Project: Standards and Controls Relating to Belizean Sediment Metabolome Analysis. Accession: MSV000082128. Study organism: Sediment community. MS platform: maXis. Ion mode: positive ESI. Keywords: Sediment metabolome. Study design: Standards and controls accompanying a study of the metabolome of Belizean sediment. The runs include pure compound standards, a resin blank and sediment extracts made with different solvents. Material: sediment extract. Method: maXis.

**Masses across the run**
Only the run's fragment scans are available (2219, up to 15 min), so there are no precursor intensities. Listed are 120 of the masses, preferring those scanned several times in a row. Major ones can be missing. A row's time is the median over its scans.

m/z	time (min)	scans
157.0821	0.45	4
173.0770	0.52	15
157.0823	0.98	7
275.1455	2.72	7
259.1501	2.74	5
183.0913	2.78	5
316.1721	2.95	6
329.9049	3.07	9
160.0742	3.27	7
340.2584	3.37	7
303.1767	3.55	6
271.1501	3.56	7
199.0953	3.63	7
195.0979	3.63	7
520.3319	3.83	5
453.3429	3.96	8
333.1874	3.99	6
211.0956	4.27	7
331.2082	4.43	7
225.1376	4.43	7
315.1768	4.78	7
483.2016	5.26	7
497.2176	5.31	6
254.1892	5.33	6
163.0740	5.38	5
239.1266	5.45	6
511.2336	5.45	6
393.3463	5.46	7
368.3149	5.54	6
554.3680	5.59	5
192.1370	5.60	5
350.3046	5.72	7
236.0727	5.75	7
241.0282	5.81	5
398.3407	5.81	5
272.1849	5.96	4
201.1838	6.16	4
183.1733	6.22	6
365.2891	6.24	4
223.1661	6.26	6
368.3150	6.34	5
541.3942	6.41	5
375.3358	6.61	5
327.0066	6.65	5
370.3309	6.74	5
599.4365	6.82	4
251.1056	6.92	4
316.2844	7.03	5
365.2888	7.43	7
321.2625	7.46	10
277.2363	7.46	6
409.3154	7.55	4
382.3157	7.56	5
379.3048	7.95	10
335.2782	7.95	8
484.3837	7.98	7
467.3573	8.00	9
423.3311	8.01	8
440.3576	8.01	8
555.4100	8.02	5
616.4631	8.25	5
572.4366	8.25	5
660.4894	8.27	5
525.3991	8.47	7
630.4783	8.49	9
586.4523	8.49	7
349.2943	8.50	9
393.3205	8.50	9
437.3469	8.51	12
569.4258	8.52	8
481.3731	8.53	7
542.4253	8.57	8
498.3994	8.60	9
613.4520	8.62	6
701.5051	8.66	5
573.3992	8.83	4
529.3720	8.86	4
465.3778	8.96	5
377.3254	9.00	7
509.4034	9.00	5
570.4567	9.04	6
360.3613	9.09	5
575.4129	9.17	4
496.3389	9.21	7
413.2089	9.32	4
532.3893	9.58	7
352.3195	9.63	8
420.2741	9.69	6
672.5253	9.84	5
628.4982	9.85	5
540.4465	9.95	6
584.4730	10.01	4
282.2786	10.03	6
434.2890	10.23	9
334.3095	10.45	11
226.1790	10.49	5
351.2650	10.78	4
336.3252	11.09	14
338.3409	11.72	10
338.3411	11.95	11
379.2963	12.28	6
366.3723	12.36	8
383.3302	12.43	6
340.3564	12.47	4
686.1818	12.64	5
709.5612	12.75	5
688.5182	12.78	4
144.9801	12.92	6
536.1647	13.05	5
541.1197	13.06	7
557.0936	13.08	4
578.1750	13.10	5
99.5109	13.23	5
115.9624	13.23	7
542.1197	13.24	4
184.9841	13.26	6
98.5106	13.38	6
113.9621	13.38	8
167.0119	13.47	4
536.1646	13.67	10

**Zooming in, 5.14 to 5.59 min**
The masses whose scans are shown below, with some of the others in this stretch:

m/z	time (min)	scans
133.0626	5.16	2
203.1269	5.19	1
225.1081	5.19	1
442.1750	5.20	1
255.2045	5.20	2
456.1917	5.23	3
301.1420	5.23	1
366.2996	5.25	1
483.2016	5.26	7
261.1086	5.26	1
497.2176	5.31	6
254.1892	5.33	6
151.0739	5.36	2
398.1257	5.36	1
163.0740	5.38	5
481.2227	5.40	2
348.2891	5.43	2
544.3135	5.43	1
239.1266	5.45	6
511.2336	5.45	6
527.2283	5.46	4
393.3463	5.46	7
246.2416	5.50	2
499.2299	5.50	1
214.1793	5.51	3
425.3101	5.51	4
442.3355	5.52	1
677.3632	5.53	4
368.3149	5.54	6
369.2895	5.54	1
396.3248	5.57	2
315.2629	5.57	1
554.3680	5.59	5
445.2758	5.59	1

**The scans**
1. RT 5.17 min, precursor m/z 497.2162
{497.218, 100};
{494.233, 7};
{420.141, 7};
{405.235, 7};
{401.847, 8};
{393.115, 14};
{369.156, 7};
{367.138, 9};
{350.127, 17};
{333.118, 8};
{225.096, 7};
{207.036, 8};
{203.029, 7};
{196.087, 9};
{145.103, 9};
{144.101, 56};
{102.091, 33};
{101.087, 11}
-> Low-mass fragments fit 144.101 C7H14NO2+, 102.091 C5H12NO+.

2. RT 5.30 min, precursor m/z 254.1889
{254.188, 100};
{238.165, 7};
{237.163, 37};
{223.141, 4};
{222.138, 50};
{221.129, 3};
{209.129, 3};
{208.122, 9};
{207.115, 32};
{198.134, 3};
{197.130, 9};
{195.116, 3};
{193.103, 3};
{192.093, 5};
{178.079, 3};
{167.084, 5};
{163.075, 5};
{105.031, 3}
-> Ion formula C18H24N+; adduct and structure open. Confidence 0.98. Likely class: Benzene and substituted derivatives.
Fragment ions:
  m/z 167.084 C13H11+ (C5H13N lost)
  m/z 195.116 C15H15+ (C3H9N lost)
  m/z 197.130 C15H17+ (C3H7N lost)
  m/z 222.138 C17H18+•
  m/z 237.163 C18H21+ (NH3 lost)
  m/z 254.188 precursor

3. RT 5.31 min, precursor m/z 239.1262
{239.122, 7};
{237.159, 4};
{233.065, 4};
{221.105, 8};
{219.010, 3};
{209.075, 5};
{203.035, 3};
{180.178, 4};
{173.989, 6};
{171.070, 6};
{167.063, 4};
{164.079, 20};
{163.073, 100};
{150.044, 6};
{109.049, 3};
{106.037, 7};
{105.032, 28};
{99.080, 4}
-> Tentative composition C13H19O4+. Possibly formed in the source. Some main peaks are unassigned, so the spectrum may be mixed.

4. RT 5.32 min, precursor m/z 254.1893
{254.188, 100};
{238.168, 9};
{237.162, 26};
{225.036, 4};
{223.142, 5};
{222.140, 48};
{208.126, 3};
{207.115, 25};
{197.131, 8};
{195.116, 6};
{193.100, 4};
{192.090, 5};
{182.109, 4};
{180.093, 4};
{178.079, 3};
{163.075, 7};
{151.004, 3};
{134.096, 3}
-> Ion formula C18H24N+; adduct and structure open.

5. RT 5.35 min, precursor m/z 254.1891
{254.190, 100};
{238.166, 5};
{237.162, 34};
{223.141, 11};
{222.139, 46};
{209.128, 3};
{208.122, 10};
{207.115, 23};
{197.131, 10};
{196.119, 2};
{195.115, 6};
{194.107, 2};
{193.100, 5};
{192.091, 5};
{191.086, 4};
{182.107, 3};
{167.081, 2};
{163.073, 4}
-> Ion formula C18H24N+; adduct and structure open. Confidence 0.98. Likely class: Benzene and substituted derivatives.
Fragment ions:
  m/z 195.115 C15H15+ (C3H9N lost)
  m/z 197.131 C15H17+ (C3H7N lost)
  m/z 222.139 C17H18+•
  m/z 237.162 C18H21+ (NH3 lost)
  m/z 254.190 precursor

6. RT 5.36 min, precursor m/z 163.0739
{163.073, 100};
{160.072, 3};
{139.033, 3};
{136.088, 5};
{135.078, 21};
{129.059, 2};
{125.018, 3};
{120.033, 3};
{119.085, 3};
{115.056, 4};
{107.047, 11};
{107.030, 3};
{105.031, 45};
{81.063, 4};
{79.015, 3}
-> Neutral losses: CO to 135.078. Low-mass fragments fit 119.085 C9H11+.

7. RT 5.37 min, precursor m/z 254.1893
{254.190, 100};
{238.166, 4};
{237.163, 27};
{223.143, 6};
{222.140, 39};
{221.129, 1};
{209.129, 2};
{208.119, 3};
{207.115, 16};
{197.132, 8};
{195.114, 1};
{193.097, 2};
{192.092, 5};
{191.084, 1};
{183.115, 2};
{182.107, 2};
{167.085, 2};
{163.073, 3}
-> Ion formula C18H24N+; adduct and structure open.

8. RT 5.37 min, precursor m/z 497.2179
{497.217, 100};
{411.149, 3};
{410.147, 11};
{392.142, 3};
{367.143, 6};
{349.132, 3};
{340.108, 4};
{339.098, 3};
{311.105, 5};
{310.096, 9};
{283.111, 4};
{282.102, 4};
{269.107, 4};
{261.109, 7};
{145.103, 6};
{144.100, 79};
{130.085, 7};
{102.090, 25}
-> C29H29N4O4+; most likely C29H28N4O4 as [M+H]+. No structure assigned. Confidence 0.73.
Fragment ions:
  m/z 102.090 C5H12NO+
  m/z 130.085 C6H12NO2+
  m/z 144.100 C7H14NO2+
  m/z 282.102 C19H12N3+
  m/z 283.111 C21H15O+
  m/z 310.096 C20H12N3O+
  m/z 311.105 C22H15O2+
  m/z 340.108 C26H14N+
  m/z 367.143 C24H19N2O2+
  m/z 410.147 C25H20N3O3+ (C4H9NO lost)
  m/z 497.217 precursor
Possible structures for C29H28N4O4 [M+H]+ (probability):
  4'-N-methyl-5'-hydroxystaurosporine, COC1C(N(C)C)C(O)C2OC1(C)n1c3ccccc3c3c4c(c5c6ccccc6n2c5c31)C(=O)NC4 13%
  COC1C(N(C)C)CC2OC1(C)n1c3ccccc3c3c4c(c5c6ccccc6n2c5c31)C(=O)NC4O (in silico) 3%
  none of these 84%

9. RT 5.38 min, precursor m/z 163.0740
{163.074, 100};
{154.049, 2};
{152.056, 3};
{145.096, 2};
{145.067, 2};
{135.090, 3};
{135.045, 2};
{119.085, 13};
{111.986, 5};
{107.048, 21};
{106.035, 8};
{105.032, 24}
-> Low-mass fragments fit 119.085 C9H11+.

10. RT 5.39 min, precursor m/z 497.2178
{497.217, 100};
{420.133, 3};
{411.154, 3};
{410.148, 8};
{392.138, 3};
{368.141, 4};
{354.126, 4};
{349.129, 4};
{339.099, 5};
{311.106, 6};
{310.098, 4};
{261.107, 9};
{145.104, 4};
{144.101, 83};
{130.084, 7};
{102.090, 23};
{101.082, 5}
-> C29H29N4O4+; most likely C29H28N4O4 as [M+H]+. No structure assigned. Confidence 0.74.
Fragment ions:
  m/z 102.090 C5H12NO+
  m/z 144.101 C7H14NO2+
  m/z 339.099 C23H15O3+
  m/z 354.126 C27H16N+
  m/z 368.141 C28H18N+
  m/z 410.148 C25H20N3O3+ (C4H9NO lost)
  m/z 497.217 precursor
Possible structures for C29H28N4O4 [M+H]+ (probability):
  4'-N-methyl-5'-hydroxystaurosporine, COC1C(N(C)C)C(O)C2OC1(C)n1c3ccccc3c3c4c(c5c6ccccc6n2c5c31)C(=O)NC4 13%
  COC1C(N(C)C)CC2OC1(C)n1c3ccccc3c3c4c(c5c6ccccc6n2c5c31)C(=O)NC4O (in silico) 3%
  none of these 84%

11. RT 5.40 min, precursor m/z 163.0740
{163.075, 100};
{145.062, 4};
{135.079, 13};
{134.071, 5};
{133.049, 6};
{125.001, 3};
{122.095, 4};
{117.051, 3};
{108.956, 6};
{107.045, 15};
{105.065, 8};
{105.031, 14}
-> Neutral losses: H2O to 145.062, CO to 135.079. Low-mass fragments fit 135.079 C9H11O+.

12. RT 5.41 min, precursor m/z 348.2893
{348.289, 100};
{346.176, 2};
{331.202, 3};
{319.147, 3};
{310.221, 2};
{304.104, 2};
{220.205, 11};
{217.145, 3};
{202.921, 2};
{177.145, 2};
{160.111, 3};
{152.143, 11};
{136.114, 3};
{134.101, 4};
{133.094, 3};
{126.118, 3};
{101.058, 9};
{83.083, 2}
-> Tentative composition C22H38NO2+.

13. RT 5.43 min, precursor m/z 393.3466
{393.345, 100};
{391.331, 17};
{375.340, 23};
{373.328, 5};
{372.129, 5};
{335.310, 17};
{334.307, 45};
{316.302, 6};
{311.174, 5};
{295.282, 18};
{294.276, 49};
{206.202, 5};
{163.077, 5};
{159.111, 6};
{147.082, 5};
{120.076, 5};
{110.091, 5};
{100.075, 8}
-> Tentative composition C24H45N2O2+. Confidence 0.78.
Fragment ions:
  m/z 100.075 C5H10NO+
  m/z 159.111 C7H15N2O2+
  m/z 294.276 C19H36NO+ (C5H9NO lost)
  m/z 334.307 C22H40NO+ (C2H5NO lost)
  m/z 393.345 precursor

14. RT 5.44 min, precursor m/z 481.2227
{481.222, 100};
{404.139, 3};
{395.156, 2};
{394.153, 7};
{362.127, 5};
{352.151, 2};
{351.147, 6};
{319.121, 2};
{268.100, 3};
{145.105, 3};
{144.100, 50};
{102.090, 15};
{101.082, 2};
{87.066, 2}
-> C29H29N4O3+; most likely C29H28N4O3 as [M+H]+. No structure assigned. Confidence 0.79. Likely class: Indoles and derivatives.
Fragment ions:
  m/z 144.100 C7H14NO2+
  m/z 319.121 C23H15N2+
  m/z 351.147 C24H19N2O+
  m/z 362.127 C24H16N3O+
  m/z 481.222 precursor
Possible structures for C29H28N4O3 [M+H]+ (probability):
  N,N-Dimethylstaurosporine, COC1C(N(C)C)CC2OC1(C)n1c3ccccc3c3c4c(c5c6ccccc6n2c5c31)C(=O)NC4 52%
  none of these 48%

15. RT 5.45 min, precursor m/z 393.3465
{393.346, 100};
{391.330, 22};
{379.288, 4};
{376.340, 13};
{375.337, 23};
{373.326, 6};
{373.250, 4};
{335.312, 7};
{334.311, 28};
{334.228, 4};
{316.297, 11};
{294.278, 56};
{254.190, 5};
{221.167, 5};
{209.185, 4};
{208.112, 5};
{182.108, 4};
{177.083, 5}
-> Tentative composition C24H45N2O2+.

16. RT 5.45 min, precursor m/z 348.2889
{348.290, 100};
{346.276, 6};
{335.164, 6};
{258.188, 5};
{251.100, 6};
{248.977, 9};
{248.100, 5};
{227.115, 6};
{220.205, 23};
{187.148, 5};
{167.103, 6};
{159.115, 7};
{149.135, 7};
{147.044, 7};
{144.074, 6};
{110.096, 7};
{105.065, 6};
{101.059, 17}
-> Low-mass fragments fit 110.096 C7H12N+, 105.065 C3H9N2O2+, 101.059 C5H9O2+.

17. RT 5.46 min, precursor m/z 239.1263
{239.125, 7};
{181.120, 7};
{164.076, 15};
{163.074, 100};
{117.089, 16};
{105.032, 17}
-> Candidate ion formulas, none certain: C13H19O4+, score 0.53. If right, neutral C13H18O4, [M+H]+. Assuming C13H19O4+: assigned ions: 163.074 C10H11O2+, 117.089 C6H13O2+, 105.032 C7H5O+.

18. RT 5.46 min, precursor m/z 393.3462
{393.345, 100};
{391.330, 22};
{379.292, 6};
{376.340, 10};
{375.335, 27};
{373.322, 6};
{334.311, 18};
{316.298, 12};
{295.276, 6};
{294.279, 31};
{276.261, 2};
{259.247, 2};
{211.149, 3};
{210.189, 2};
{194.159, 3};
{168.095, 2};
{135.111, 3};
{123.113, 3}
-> Tentative composition C24H45N2O2+.

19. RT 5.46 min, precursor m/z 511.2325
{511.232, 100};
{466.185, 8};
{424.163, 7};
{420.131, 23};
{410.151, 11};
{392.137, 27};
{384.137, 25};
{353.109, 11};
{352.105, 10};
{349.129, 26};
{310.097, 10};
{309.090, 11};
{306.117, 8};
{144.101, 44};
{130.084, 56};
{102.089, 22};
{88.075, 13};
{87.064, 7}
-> Low-mass fragments fit 144.101 C7H14NO2+, 88.075 C4H10NO+.

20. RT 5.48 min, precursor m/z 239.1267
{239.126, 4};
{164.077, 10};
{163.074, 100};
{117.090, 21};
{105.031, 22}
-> Candidate ion formulas, none certain: C13H19O4+, score 0.56. If right, neutral C13H18O4, [M+H]+. Assuming C13H19O4+: assigned ions: 163.074 C10H11O2+, 117.090 C6H13O2+.

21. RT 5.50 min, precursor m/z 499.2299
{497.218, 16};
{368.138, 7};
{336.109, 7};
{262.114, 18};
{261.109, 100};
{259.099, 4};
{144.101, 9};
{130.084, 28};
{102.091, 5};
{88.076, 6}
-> Low-mass fragments fit 144.101 C7H14NO2+, 102.091 C5H12NO+.

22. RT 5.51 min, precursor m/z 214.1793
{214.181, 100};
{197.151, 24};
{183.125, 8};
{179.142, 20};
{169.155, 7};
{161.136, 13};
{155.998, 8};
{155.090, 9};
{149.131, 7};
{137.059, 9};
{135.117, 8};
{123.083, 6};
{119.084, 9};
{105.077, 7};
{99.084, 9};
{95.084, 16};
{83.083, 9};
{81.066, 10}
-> Neutral losses: NH3 to 197.151, H2O + NH3 to 179.142. Low-mass fragments fit 95.084 C7H11+.

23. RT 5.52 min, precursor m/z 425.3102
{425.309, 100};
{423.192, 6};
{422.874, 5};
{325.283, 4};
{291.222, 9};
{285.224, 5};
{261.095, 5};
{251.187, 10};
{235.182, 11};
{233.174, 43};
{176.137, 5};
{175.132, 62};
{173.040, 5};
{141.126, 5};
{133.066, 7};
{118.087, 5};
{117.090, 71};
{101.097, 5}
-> [M+H]+ of C21H44O8, probably PPG (7), CC(O)COC(C)COC(C)COC(C)COC(C)COC(C)COC(C)CO. Confidence 0.85. Likely class: Organooxygen compounds.
Fragment ions:
  m/z 117.090 C6H13O2+
  m/z 141.126 C9H17O+
  m/z 175.132 C9H19O3+
  m/z 425.309 precursor
Possible structures for C21H44O8 [M+H]+ (probability):
  PPG (7), CC(O)COC(C)COC(C)COC(C)COC(C)COC(C)COC(C)CO 85%
  none of these 15%

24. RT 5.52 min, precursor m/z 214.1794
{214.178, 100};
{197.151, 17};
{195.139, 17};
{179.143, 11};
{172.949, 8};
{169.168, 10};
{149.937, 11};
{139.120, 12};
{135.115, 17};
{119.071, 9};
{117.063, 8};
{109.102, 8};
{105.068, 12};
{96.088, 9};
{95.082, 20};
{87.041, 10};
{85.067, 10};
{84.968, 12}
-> Tentative composition C12H24NO2+.

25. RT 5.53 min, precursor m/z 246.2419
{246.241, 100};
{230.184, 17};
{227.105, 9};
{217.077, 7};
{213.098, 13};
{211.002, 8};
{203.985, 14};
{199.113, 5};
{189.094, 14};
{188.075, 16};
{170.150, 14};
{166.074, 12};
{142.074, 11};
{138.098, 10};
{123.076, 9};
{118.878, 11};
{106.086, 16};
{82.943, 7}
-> Tentative composition C14H32NO2+.

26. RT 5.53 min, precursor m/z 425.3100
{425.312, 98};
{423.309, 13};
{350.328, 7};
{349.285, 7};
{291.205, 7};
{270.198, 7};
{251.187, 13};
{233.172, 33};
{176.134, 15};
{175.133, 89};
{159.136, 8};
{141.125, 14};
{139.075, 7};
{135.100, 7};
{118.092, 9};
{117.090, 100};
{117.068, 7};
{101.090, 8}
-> Low-mass fragments fit 139.075 C8H11O2+, 135.100 C6H15O3+, 117.068 C9H9+.

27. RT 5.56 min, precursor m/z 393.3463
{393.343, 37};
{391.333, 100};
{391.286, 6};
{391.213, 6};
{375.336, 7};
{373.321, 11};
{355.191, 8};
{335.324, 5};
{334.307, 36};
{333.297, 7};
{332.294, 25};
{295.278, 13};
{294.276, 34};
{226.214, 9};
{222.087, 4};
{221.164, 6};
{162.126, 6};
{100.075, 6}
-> Tentative composition C24H45N2O2+. This scan alone may not settle the call.

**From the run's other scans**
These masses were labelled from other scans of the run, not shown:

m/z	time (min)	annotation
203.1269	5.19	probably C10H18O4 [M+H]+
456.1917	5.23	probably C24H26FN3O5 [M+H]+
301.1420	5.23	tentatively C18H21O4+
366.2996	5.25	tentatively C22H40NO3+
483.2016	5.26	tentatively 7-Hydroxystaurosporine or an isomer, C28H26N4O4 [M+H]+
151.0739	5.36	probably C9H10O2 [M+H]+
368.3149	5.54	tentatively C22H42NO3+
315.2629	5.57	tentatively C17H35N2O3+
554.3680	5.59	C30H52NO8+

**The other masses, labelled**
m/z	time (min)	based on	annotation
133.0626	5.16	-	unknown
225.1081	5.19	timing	probably [M+Na]+ of the molecule that gives 203.1269 (C10H18O4)
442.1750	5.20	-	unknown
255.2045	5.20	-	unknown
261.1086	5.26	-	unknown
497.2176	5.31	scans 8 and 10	probably C29H28N4O4 [M+H]+
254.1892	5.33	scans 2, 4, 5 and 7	C18H24N+
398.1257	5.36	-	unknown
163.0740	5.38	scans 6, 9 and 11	unknown
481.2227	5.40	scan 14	probably C29H28N4O3 [M+H]+
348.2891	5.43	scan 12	tentatively C22H38NO2+
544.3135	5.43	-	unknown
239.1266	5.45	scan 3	tentatively C13H19O4+ (the spectrum may be mixed)
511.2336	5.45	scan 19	unknown
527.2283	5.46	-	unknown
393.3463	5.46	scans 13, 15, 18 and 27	tentatively C24H45N2O2+
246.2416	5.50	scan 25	tentatively C14H32NO2+
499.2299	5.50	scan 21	unknown
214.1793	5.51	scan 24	tentatively C12H24NO2+
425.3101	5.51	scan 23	likely PPG (7), C21H44O8 [M+H]+, usually a lab contaminant
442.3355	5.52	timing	probably [M+NH4]+ of the molecule that gives 425.3101 (likely PPG (7)), usually a lab contaminant
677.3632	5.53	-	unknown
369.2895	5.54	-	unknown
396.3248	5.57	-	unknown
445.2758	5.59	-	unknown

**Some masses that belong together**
- At 5.19 min, 2 masses probably come from one molecule, C10H18O4: 203.1269 [M+H]+ and 225.1081 [M+Na]+.
- At 5.51 min, 2 masses probably come from one molecule, likely PPG (7) (C21H44O8), usually a lab contaminant: 425.3101 [M+H]+ and 442.3355 [M+NH4]+.